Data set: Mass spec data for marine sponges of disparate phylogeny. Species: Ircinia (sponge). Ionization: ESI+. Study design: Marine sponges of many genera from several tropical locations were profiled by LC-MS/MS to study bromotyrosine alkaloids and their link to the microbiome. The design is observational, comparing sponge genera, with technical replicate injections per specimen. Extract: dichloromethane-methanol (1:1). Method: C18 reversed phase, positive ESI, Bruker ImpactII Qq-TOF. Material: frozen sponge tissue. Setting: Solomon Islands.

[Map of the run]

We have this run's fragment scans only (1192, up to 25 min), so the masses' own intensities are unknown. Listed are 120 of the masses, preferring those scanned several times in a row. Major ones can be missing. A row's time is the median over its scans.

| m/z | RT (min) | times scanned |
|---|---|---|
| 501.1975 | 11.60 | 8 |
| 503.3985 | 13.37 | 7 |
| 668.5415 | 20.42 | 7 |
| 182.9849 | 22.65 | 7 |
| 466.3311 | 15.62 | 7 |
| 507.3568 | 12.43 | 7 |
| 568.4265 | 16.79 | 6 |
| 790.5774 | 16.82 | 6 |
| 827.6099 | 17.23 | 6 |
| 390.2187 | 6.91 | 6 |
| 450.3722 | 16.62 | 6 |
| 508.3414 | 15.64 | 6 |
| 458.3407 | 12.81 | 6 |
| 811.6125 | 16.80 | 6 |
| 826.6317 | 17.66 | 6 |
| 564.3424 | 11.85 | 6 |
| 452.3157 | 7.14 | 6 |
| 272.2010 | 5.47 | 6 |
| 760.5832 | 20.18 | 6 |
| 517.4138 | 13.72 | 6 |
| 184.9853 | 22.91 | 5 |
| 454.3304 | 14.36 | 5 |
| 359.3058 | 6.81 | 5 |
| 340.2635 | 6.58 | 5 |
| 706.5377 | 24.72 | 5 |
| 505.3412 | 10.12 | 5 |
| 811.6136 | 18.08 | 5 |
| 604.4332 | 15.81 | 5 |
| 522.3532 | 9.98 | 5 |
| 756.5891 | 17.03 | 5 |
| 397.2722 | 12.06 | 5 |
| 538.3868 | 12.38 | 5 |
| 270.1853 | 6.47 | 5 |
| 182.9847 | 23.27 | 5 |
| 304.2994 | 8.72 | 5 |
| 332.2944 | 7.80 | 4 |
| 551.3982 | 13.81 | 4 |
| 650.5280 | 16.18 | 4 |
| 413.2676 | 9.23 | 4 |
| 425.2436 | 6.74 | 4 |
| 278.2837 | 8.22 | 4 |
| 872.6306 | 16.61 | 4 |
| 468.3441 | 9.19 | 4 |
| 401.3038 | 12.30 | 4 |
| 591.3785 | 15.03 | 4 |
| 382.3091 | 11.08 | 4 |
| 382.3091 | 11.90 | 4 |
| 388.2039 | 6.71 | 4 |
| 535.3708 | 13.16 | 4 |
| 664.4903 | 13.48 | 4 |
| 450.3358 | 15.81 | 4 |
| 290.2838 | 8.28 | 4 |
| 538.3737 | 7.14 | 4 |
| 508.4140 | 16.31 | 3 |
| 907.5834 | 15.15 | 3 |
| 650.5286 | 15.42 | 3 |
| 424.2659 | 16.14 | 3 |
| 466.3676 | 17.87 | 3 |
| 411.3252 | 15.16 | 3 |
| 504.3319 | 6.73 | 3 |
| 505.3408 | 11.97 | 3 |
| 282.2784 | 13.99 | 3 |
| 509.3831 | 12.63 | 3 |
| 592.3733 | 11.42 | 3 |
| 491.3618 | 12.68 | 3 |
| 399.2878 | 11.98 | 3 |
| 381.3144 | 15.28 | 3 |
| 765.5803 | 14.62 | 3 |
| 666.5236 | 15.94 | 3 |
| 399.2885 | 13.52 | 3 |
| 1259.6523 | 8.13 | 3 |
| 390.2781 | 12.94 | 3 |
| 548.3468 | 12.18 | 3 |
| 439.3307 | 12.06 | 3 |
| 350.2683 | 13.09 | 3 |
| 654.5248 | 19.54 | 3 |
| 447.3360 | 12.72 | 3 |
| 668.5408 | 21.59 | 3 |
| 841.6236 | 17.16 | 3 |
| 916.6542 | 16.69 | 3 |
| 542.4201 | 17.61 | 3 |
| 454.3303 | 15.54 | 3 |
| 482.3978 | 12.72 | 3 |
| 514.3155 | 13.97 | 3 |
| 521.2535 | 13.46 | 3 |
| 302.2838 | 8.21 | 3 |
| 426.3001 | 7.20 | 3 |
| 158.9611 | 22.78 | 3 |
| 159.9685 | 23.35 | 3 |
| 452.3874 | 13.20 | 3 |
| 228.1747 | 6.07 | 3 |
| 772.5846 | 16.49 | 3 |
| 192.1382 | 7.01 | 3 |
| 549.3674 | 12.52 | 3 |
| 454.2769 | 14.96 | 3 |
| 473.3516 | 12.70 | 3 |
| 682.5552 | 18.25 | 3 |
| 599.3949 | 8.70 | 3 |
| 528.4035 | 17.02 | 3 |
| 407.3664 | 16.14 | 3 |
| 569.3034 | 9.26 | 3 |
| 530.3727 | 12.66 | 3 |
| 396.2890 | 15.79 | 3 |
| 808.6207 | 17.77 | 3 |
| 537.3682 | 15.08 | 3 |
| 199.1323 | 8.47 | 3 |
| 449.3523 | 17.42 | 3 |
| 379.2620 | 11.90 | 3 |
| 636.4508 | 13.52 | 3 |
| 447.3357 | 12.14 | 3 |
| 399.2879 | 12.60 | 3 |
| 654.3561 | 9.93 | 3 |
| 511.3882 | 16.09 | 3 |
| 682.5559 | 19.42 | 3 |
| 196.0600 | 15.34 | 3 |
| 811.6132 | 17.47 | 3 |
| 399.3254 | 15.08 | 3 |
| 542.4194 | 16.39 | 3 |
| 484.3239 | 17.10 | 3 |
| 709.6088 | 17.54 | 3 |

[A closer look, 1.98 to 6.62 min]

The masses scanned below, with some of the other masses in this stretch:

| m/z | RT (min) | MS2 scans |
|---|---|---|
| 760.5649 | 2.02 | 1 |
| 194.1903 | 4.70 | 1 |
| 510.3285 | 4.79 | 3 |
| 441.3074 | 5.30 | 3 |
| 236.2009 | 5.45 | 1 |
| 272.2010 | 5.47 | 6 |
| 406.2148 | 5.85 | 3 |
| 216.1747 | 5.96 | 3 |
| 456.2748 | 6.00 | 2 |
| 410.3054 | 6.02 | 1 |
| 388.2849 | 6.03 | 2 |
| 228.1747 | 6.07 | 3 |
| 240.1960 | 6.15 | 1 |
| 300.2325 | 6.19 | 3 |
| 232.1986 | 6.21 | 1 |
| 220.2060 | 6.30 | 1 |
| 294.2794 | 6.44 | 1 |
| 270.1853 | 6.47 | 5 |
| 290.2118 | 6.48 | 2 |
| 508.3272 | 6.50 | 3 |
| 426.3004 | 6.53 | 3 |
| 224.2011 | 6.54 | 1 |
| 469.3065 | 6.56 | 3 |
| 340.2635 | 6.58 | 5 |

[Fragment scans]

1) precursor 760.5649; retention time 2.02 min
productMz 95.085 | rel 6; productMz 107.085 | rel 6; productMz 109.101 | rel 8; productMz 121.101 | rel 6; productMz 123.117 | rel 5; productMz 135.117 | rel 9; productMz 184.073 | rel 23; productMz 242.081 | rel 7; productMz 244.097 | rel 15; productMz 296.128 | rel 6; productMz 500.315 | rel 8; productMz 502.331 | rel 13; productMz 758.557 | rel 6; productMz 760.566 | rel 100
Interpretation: Small ions: 135.117 C10H15+, 123.117 C9H15+, 121.101 C9H13+, 109.101 C8H13+, 107.085 C8H11+, 95.085 C7H11+.

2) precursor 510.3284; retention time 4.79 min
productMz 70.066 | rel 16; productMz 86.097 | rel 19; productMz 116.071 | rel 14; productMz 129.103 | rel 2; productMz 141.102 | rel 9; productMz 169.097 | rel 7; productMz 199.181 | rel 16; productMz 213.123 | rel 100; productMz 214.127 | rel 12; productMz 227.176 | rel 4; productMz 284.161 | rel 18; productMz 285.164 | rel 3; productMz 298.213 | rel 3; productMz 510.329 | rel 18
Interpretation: Ion C25H44N5O6+, likely [M+H]+ of C25H43N5O6; structure open. Confidence 1.00.
Peaks:
70.066: C4H8N+
86.097: C5H12N+
116.071: C5H10NO2+
141.102: C7H13N2O+
169.097: C8H13N2O2+
199.181: C11H23N2O+
213.123: C10H17N2O3+
284.161: C13H22N3O4+
510.329: C25H44N5O6+ (precursor)

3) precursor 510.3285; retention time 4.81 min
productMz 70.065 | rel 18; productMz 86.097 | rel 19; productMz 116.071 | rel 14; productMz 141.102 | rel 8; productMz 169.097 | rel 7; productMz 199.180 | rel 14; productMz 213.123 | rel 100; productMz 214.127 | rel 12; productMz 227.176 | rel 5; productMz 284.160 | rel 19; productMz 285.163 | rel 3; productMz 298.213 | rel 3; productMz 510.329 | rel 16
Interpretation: Ion C25H44N5O6+, likely [M+H]+ of C25H43N5O6; structure open. Confidence 1.00.
Peaks:
70.065: C4H8N+
86.097: C5H12N+
116.071: C5H10NO2+
141.102: C7H13N2O+
169.097: C8H13N2O2+
199.180: C11H23N2O+
213.123: C10H17N2O3+
227.176: C12H23N2O2+
284.160: C13H22N3O4+
510.329: C25H44N5O6+ (precursor)

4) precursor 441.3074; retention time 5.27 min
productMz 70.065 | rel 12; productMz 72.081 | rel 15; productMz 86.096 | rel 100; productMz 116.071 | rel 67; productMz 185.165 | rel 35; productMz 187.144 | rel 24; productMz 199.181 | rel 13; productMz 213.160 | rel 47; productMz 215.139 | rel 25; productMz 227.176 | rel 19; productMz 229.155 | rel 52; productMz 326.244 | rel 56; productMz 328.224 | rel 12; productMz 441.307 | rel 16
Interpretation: Ion C22H41N4O5+, likely [M+H]+ of C22H40N4O5; structure open. Confidence 0.97.
Peaks:
70.065: C4H8N+
72.081: C4H10N+
86.096: C5H12N+
116.071: C5H10NO2+
185.165: C10H21N2O+
187.144: C9H19N2O2+
199.181: C11H23N2O+
213.160: C11H21N2O2+
215.139: C10H19N2O3+
229.155: C11H21N2O3+
441.307: C22H41N4O5+ (precursor)

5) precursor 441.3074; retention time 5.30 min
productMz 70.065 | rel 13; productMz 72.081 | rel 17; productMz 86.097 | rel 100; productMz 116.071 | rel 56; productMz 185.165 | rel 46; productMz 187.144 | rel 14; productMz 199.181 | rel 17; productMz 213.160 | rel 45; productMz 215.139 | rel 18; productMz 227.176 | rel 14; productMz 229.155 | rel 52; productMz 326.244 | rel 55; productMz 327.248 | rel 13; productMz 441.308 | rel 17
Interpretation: Ion C22H41N4O5+, likely [M+H]+ of C22H40N4O5; structure open. Confidence 0.97.
Peaks:
70.065: C4H8N+
72.081: C4H10N+
86.097: C5H12N+
116.071: C5H10NO2+
185.165: C10H21N2O+
187.144: C9H19N2O2+
199.181: C11H23N2O+
213.160: C11H21N2O2+
215.139: C10H19N2O3+
227.176: C12H23N2O2+
229.155: C11H21N2O3+
441.308: C22H41N4O5+ (precursor)

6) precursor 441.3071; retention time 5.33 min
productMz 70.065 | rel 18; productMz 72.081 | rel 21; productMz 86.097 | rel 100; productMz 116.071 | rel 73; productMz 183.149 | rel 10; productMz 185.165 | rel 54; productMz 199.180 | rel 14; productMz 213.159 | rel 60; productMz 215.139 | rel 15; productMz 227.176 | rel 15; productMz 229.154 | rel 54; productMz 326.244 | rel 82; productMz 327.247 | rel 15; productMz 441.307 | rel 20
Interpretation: Ion C22H41N4O5+, likely [M+H]+ of C22H40N4O5; structure open. Confidence 0.97.
Peaks:
70.065: C4H8N+
72.081: C4H10N+
86.097: C5H12N+
116.071: C5H10NO2+
183.149: C10H19N2O+
185.165: C10H21N2O+
199.180: C11H23N2O+
213.159: C11H21N2O2+
215.139: C10H19N2O3+
229.154: C11H21N2O3+
326.244: C17H32N3O3+
441.307: C22H41N4O5+ (precursor)

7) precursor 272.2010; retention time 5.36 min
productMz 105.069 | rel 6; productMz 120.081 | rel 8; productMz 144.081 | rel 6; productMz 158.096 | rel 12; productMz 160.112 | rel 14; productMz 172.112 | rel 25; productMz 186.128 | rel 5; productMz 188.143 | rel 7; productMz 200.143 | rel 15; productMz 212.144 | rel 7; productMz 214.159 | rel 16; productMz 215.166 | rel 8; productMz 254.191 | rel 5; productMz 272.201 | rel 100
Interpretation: Best ion formula, uncertain: C18H26NO+. Confidence 0.63.
Peaks:
105.069: C8H9+
120.081: C8H10N+
144.081: C10H10N+
158.096: C11H12N+
160.112: C11H14N+
172.112: C12H14N+
186.128: C13H16N+
188.143: C13H18N+
200.143: C14H18N+
214.159: C15H20N+
215.166: C15H21N+•
272.201: C18H26NO+ (precursor)

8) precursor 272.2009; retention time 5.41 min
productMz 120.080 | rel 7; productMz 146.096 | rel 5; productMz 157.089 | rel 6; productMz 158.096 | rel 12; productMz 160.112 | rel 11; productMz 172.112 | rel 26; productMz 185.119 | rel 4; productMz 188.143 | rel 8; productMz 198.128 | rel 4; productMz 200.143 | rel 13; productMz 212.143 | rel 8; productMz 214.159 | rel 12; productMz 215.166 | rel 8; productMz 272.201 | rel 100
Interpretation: Best ion formula, uncertain: C18H26NO+. Confidence 0.63.
Peaks:
120.080: C8H10N+
146.096: C10H12N+
157.089: C11H11N+•
158.096: C11H12N+
160.112: C11H14N+
172.112: C12H14N+
185.119: C13H15N+•
188.143: C13H18N+
198.128: C14H16N+
200.143: C14H18N+
212.143: C15H18N+
214.159: C15H20N+
215.166: C15H21N+•
272.201: C18H26NO+ (precursor)

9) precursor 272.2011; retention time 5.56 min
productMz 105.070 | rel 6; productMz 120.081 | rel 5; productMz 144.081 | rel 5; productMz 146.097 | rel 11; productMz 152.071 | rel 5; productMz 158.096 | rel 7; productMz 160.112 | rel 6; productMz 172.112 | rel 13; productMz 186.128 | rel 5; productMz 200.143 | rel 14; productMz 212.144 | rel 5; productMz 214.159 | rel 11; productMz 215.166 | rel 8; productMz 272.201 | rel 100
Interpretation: Best ion formula, uncertain: C18H26NO+. Confidence 0.63.
Peaks:
105.070: C8H9+
120.081: C8H10N+
144.081: C10H10N+
146.097: C10H12N+
158.096: C11H12N+
160.112: C11H14N+
172.112: C12H14N+
186.128: C13H16N+
200.143: C14H18N+
214.159: C15H20N+
215.166: C15H21N+•
272.201: C18H26NO+ (precursor)

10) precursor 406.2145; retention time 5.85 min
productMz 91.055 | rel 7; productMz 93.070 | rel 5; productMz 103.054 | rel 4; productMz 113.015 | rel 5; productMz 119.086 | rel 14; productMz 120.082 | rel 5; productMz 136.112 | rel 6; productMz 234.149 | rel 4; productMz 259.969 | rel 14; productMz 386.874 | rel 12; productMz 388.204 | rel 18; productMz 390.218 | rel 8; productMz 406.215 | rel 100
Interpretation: Best ion formula, uncertain: C23H33ClNO3+. This scan alone may not settle the call. Confidence 0.66.
Structure candidates for C23H32ClNO3 [M+H]+, most likely first:
halichlorine, CC1C=CC(O)C=C(Cl)CCOC(=O)C2=CCC3CCCC4(CCCC14)N3C2 12%
none of these 88%
Peaks:
91.055: C7H7+
93.070: C7H9+
103.054: C8H7+
113.015: C6H6Cl+
119.086: C9H11+
136.112: C9H14N+
234.149: C14H20NO2+
388.204: C23H31ClNO2+
406.215: C23H33ClNO3+ (precursor)

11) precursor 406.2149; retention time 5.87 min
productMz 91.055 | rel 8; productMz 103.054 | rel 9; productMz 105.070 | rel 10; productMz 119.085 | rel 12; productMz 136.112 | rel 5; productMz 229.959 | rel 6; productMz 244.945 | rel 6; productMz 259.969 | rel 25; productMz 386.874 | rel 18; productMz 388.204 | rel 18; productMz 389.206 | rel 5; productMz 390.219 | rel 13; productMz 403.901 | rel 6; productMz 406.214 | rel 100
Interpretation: Mass differences fit H2O to 388.204. Small ions: 136.112 C9H14N+, 119.085 C9H11+, 105.070 C8H9+, 103.054 C8H7+.

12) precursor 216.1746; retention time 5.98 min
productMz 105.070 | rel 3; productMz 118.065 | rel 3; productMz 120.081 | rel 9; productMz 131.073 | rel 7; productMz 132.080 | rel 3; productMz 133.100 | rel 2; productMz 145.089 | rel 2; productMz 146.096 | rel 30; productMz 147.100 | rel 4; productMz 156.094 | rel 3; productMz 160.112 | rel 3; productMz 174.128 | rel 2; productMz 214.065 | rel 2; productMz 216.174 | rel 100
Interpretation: Ion C15H22N+, likely [M+H]+ of C15H21N; structure open. Confidence 0.96.
Structure candidates for C15H21N [M+H]+, most likely first:
1,1,4a-trimethyl-3,4,9,9a-tetrahydro-2H-carbazole, CC1(C)CCCC2(C)c3ccccc3NC12 21%
none of these 79%
Peaks:
105.070: C8H9+
118.065: C8H8N+
120.081: C8H10N+
131.073: C9H9N+•
132.080: C9H10N+
133.100: C10H13+
146.096: C10H12N+
156.094: C12H12+•
160.112: C11H14N+
174.128: C12H16N+
216.174: C15H22N+ (precursor)

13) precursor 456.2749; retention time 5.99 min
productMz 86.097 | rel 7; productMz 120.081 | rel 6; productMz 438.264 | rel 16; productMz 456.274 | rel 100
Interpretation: Best ion formula, uncertain: C28H34N5O+. Confidence 0.82.
Structure candidates for C28H33N5O [M+H]+, most likely first:
CC(C)N1CCN(c2ccc(-c3[nH]nc4nc(-c5ccc(C(C)(C)O)cc5)ccc34)cc2)CC1 26%
none of these 74%
Peaks:
86.097: C5H12N+
120.081: C8H10N+
438.264: C28H32N5+
456.274: C28H34N5O+ (precursor)

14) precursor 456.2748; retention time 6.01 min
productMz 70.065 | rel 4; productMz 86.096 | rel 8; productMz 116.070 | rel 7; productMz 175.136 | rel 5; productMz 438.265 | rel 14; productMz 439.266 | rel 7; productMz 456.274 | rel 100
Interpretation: Best ion formula, uncertain: C28H34N5O+. This scan alone may not settle the call. Confidence 0.80.
Structure candidates for C28H33N5O [M+H]+, most likely first:
CC(C)N1CCN(c2ccc(-c3[nH]nc4nc(-c5ccc(C(C)(C)O)cc5)ccc34)cc2)CC1 19%
none of these 81%
Peaks:
70.065: C4H8N+
86.096: C5H12N+
438.265: C28H32N5+
456.274: C28H34N5O+ (precursor)

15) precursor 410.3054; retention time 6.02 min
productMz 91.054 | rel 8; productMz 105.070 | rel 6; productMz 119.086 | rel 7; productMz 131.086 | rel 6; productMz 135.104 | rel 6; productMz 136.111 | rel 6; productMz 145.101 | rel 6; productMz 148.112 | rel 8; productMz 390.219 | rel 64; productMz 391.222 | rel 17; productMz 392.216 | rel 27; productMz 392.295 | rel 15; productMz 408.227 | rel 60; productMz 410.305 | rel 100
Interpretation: Mass differences fit H2O to 392.295. Small ions: 148.112 C10H14N+, 145.101 C11H13+, 105.070 C8H9+, 91.054 C7H7+.

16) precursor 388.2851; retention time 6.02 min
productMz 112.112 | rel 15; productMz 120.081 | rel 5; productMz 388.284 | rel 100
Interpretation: Best ion formula, uncertain: C24H38NO3+. This scan alone may not settle the call. Confidence 0.88.
Peaks:
112.112: C7H14N+
120.081: C8H10N+
388.284: C24H38NO3+ (precursor)

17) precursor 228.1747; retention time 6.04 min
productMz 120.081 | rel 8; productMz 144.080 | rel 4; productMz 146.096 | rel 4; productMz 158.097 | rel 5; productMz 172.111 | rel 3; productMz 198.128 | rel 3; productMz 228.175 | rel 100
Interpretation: Ion C16H22N+, likely [M+H]+ of C16H21N; structure open. Confidence 0.71.
Peaks:
120.081: C8H10N+
144.080: C10H10N+
146.096: C10H12N+
158.097: C11H12N+
172.111: C12H14N+
198.128: C14H16N+
228.175: C16H22N+ (precursor)

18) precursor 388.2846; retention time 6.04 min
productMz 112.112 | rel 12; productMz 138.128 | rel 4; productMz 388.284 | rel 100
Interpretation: The ion is C24H38NO3+. This scan alone may not settle the call. Confidence 0.95.
Peaks:
112.112: C7H14N+
138.128: C9H16N+
388.284: C24H38NO3+ (precursor)

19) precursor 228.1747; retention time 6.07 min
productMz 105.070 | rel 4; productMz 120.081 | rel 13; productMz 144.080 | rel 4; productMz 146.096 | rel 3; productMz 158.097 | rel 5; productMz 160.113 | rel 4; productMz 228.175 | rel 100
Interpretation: Ion C16H22N+, likely [M+H]+ of C16H21N; structure open. Confidence 0.71.
Peaks:
105.070: C8H9+
120.081: C8H10N+
144.080: C10H10N+
146.096: C10H12N+
158.097: C11H12N+
228.175: C16H22N+ (precursor)

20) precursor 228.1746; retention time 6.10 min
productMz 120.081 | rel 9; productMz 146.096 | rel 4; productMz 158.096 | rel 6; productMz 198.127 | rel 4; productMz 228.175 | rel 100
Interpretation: Ion C16H22N+, likely [M+H]+ of C16H21N; structure open. Confidence 0.89.
Structure candidates for C16H21N [M+H]+, most likely first:
CC1=CCC=C(C)CNc2ccc(cc2)CC1 26%
1,3,3-trimethyl-N-phenylbicyclo[2.2.1]heptan-2-imine, CC12CCC(C1)C(C)(C)C2=Nc1ccccc1 4%
none of these 70%
Peaks:
120.081: C8H10N+
146.096: C10H12N+
158.096: C11H12N+
198.127: C14H16N+
228.175: C16H22N+ (precursor)

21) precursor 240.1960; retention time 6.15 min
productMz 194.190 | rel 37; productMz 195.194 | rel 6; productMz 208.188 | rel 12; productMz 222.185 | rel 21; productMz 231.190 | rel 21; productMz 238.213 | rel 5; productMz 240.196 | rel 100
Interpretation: Best ion formula, uncertain: C14H26NO2+. Confidence 0.66.
Peaks:
194.190: C13H24N+
222.185: C14H24NO+
240.196: C14H26NO2+ (precursor)

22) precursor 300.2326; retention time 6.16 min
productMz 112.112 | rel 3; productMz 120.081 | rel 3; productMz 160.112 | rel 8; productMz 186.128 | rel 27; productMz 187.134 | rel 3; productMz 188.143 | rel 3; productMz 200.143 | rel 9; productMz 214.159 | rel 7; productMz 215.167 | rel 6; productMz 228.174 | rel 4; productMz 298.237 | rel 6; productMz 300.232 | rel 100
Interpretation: Candidate ion formulas, none certain: C20H30NO+ 0.64. Top candidate: [M+H]+ of C20H29NO. Assuming C20H30NO+: peaks explained: 228.174 C16H22N+, 214.159 C15H20N+, 200.143 C14H18N+, 188.143 C13H18N+, 186.128 C13H16N+, 160.112 C11H14N+, 120.081 C8H10N+, 112.112 C7H14N+.

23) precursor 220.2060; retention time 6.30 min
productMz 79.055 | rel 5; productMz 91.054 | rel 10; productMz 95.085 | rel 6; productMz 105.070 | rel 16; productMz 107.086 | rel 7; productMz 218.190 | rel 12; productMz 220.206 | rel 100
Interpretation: The ion is C15H26N+. Confidence 0.99.
Peaks:
79.055: C6H7+
91.054: C7H7+
95.085: C7H11+
105.070: C8H9+
107.086: C8H11+
220.206: C15H26N+ (precursor)

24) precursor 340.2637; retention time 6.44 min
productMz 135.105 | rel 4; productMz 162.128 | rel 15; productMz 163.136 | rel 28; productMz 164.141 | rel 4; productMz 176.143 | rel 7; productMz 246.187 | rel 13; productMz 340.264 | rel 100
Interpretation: Ion C23H34NO+, likely [M+H]+ of C23H33NO; structure open. Confidence 0.75.
Peaks:
135.105: C9H13N+•
162.128: C11H16N+
163.136: C11H17N+•
176.143: C12H18N+
340.264: C23H34NO+ (precursor)

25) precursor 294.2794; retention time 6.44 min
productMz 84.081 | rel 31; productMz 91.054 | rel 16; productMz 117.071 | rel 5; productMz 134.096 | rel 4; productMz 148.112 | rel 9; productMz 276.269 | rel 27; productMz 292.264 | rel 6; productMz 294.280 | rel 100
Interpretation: Ion C19H36NO+, likely [M+H]+ of C19H35NO; structure open. Confidence 0.90.
Structure candidates for C19H35NO [M+H]+, most likely first:
1,1-dicyclohexyl-3-pyrrolidin-1-ylpropan-1-ol, OC(CCN1CCCC1)(C1CCCCC1)C1CCCCC1 13%
CCC(O)C(C)CCC(C)C=C1CC(C)C2CCCN2C1 5%
CCCCC(C=C1CN2CCCC2C(C)(O)C1)CCCC 5%
CCCC(C)CCC(C)C=C1CN2CCCC2C(C)(O)C1 (in silico) 3%
none of these 74%
Peaks:
84.081: C5H10N+
91.054: C7H7+
134.096: C9H12N+
148.112: C10H14N+
276.269: C19H34N+
294.280: C19H36NO+ (precursor)

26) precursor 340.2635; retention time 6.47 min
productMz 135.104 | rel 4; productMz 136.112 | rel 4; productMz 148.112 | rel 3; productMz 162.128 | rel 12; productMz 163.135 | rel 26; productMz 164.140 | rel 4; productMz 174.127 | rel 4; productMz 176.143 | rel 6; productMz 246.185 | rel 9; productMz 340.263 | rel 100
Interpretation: Ion C23H34NO+, likely [M+H]+ of C23H33NO; structure open. Confidence 0.76.
Peaks:
135.104: C9H13N+•
136.112: C9H14N+
148.112: C10H14N+
162.128: C11H16N+
163.135: C11H17N+•
174.127: C12H16N+
176.143: C12H18N+
246.185: C16H24NO+
340.263: C23H34NO+ (precursor)

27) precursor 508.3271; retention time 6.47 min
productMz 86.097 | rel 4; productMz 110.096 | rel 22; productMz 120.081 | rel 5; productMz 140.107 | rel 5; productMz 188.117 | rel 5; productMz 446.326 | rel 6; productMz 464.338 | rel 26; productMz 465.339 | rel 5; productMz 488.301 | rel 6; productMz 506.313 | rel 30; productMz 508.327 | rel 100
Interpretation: Mass differences fit CO2 to 464.338. Small ions: 140.107 C8H14NO+, 110.096 C7H12N+, 86.097 C5H12N+.

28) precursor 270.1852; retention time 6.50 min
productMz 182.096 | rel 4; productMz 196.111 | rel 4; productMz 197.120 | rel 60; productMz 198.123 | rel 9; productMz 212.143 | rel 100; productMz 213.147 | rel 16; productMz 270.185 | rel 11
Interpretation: Ion C18H24NO+, likely [M+H]+ of C18H23NO; structure open. Confidence 0.93.
Structure candidates for C18H23NO [M+H]+, most likely first:
CC(=O)CCc1c(C)[nH]c2cc3c(cc12)CCCCC3 18%
none of these 82%
Peaks:
182.096: C13H12N+
197.120: C14H15N+•
212.143: C15H18N+
270.185: C18H24NO+ (precursor)

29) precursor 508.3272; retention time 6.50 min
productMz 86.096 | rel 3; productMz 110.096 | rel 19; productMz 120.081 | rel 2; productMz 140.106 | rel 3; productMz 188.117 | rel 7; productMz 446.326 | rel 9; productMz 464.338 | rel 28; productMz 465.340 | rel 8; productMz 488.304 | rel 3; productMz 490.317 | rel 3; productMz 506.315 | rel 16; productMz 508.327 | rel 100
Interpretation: Mass differences fit H2O to 490.317, CO2 to 464.338. Small ions: 110.096 C7H12N+, 86.096 C5H12N+.

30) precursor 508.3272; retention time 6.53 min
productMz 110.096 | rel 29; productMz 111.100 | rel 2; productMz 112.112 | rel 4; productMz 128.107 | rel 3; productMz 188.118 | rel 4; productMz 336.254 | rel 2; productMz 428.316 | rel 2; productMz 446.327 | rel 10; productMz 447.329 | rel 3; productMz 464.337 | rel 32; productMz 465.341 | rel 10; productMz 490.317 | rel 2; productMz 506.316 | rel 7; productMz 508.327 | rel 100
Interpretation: Mass differences fit CO2 to 464.337. Small ions: 128.107 C7H14NO+, 112.112 C7H14N+, 110.096 C7H12N+.

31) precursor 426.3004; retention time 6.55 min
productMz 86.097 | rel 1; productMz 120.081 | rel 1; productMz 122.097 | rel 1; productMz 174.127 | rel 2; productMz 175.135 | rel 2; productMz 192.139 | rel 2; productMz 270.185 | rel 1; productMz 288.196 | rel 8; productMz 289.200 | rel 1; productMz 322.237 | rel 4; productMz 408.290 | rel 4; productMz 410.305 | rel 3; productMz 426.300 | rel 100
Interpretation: Formula C27H39NO3 ([M+H]+), rings plus double bonds: 9. No structure assigned.
Peaks:
120.081: C8H10N+
122.097: C8H12N+
174.127: C12H16N+
175.135: C12H17N+•
270.185: C18H24NO+
288.196: C18H26NO2+
322.237: C19H32NO3+
408.290: C27H38NO2+
426.300: C27H40NO3+ (precursor)

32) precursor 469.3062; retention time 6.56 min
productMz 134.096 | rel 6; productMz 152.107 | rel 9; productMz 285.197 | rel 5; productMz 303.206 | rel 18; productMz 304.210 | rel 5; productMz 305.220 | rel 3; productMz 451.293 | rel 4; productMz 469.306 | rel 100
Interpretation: Candidate ion formulas, none certain: C28H41N2O4+ 0.73. Top candidate: [M+H]+ of C28H40N2O4. Assuming C28H41N2O4+: peaks explained: 451.293 C28H39N2O3+, 305.220 C18H29N2O2+, 303.206 C18H27N2O2+, 285.197 C18H25N2O+, 152.107 C9H14NO+, 134.096 C9H12N+.

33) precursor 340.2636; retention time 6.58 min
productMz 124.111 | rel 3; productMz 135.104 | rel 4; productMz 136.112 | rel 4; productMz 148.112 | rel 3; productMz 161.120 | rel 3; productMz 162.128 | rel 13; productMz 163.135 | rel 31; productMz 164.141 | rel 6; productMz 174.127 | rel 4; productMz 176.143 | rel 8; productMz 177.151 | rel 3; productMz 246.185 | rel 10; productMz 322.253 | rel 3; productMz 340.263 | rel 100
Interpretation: Ion C23H34NO+, likely [M+H]+ of C23H33NO; structure open. Confidence 0.78.
Peaks:
124.111: C8H14N+
135.104: C9H13N+•
136.112: C9H14N+
148.112: C10H14N+
162.128: C11H16N+
163.135: C11H17N+•
174.127: C12H16N+
176.143: C12H18N+
246.185: C16H24NO+
322.253: C23H32N+
340.263: C23H34NO+ (precursor)

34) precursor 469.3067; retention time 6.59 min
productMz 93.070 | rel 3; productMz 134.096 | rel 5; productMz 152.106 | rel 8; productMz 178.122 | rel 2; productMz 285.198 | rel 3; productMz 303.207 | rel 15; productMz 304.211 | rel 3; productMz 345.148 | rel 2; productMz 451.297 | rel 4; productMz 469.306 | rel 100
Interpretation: Mass differences fit H2O to 451.297. Small ions: 134.096 C9H12N+, 93.070 C7H9+.

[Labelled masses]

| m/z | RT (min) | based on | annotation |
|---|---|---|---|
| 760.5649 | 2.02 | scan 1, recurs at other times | unassigned (perhaps background, or a peak's tail) |
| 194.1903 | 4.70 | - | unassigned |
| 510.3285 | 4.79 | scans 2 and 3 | probably C25H43N5O6 [M+H]+ |
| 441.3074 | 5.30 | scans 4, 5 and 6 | probably C22H40N4O5 [M+H]+ |
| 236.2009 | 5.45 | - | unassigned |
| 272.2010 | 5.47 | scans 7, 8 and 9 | tentatively C18H26NO+ |
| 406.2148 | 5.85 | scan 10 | tentatively C23H33ClNO3+ |
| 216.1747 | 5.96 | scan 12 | probably C15H21N [M+H]+ |
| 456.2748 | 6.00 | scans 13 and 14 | tentatively C28H34N5O+ |
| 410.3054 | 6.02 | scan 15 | unassigned |
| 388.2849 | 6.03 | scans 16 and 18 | tentatively C24H38NO3+ |
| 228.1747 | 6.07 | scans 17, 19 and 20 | probably C16H21N [M+H]+ |
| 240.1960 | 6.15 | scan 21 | tentatively C14H26NO2+ |
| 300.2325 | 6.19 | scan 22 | unassigned |
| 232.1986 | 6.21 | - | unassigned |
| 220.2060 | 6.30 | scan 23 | C15H26N+ |
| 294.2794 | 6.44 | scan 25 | probably C19H35NO [M+H]+ |
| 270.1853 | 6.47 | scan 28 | probably C18H23NO [M+H]+ |
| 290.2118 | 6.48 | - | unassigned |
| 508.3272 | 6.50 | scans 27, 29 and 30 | unassigned |
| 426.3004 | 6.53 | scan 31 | probably C27H39NO3 [M+H]+ |
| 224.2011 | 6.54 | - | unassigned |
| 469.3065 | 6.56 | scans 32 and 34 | unassigned |
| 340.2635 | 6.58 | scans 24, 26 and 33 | probably C23H33NO [M+H]+ |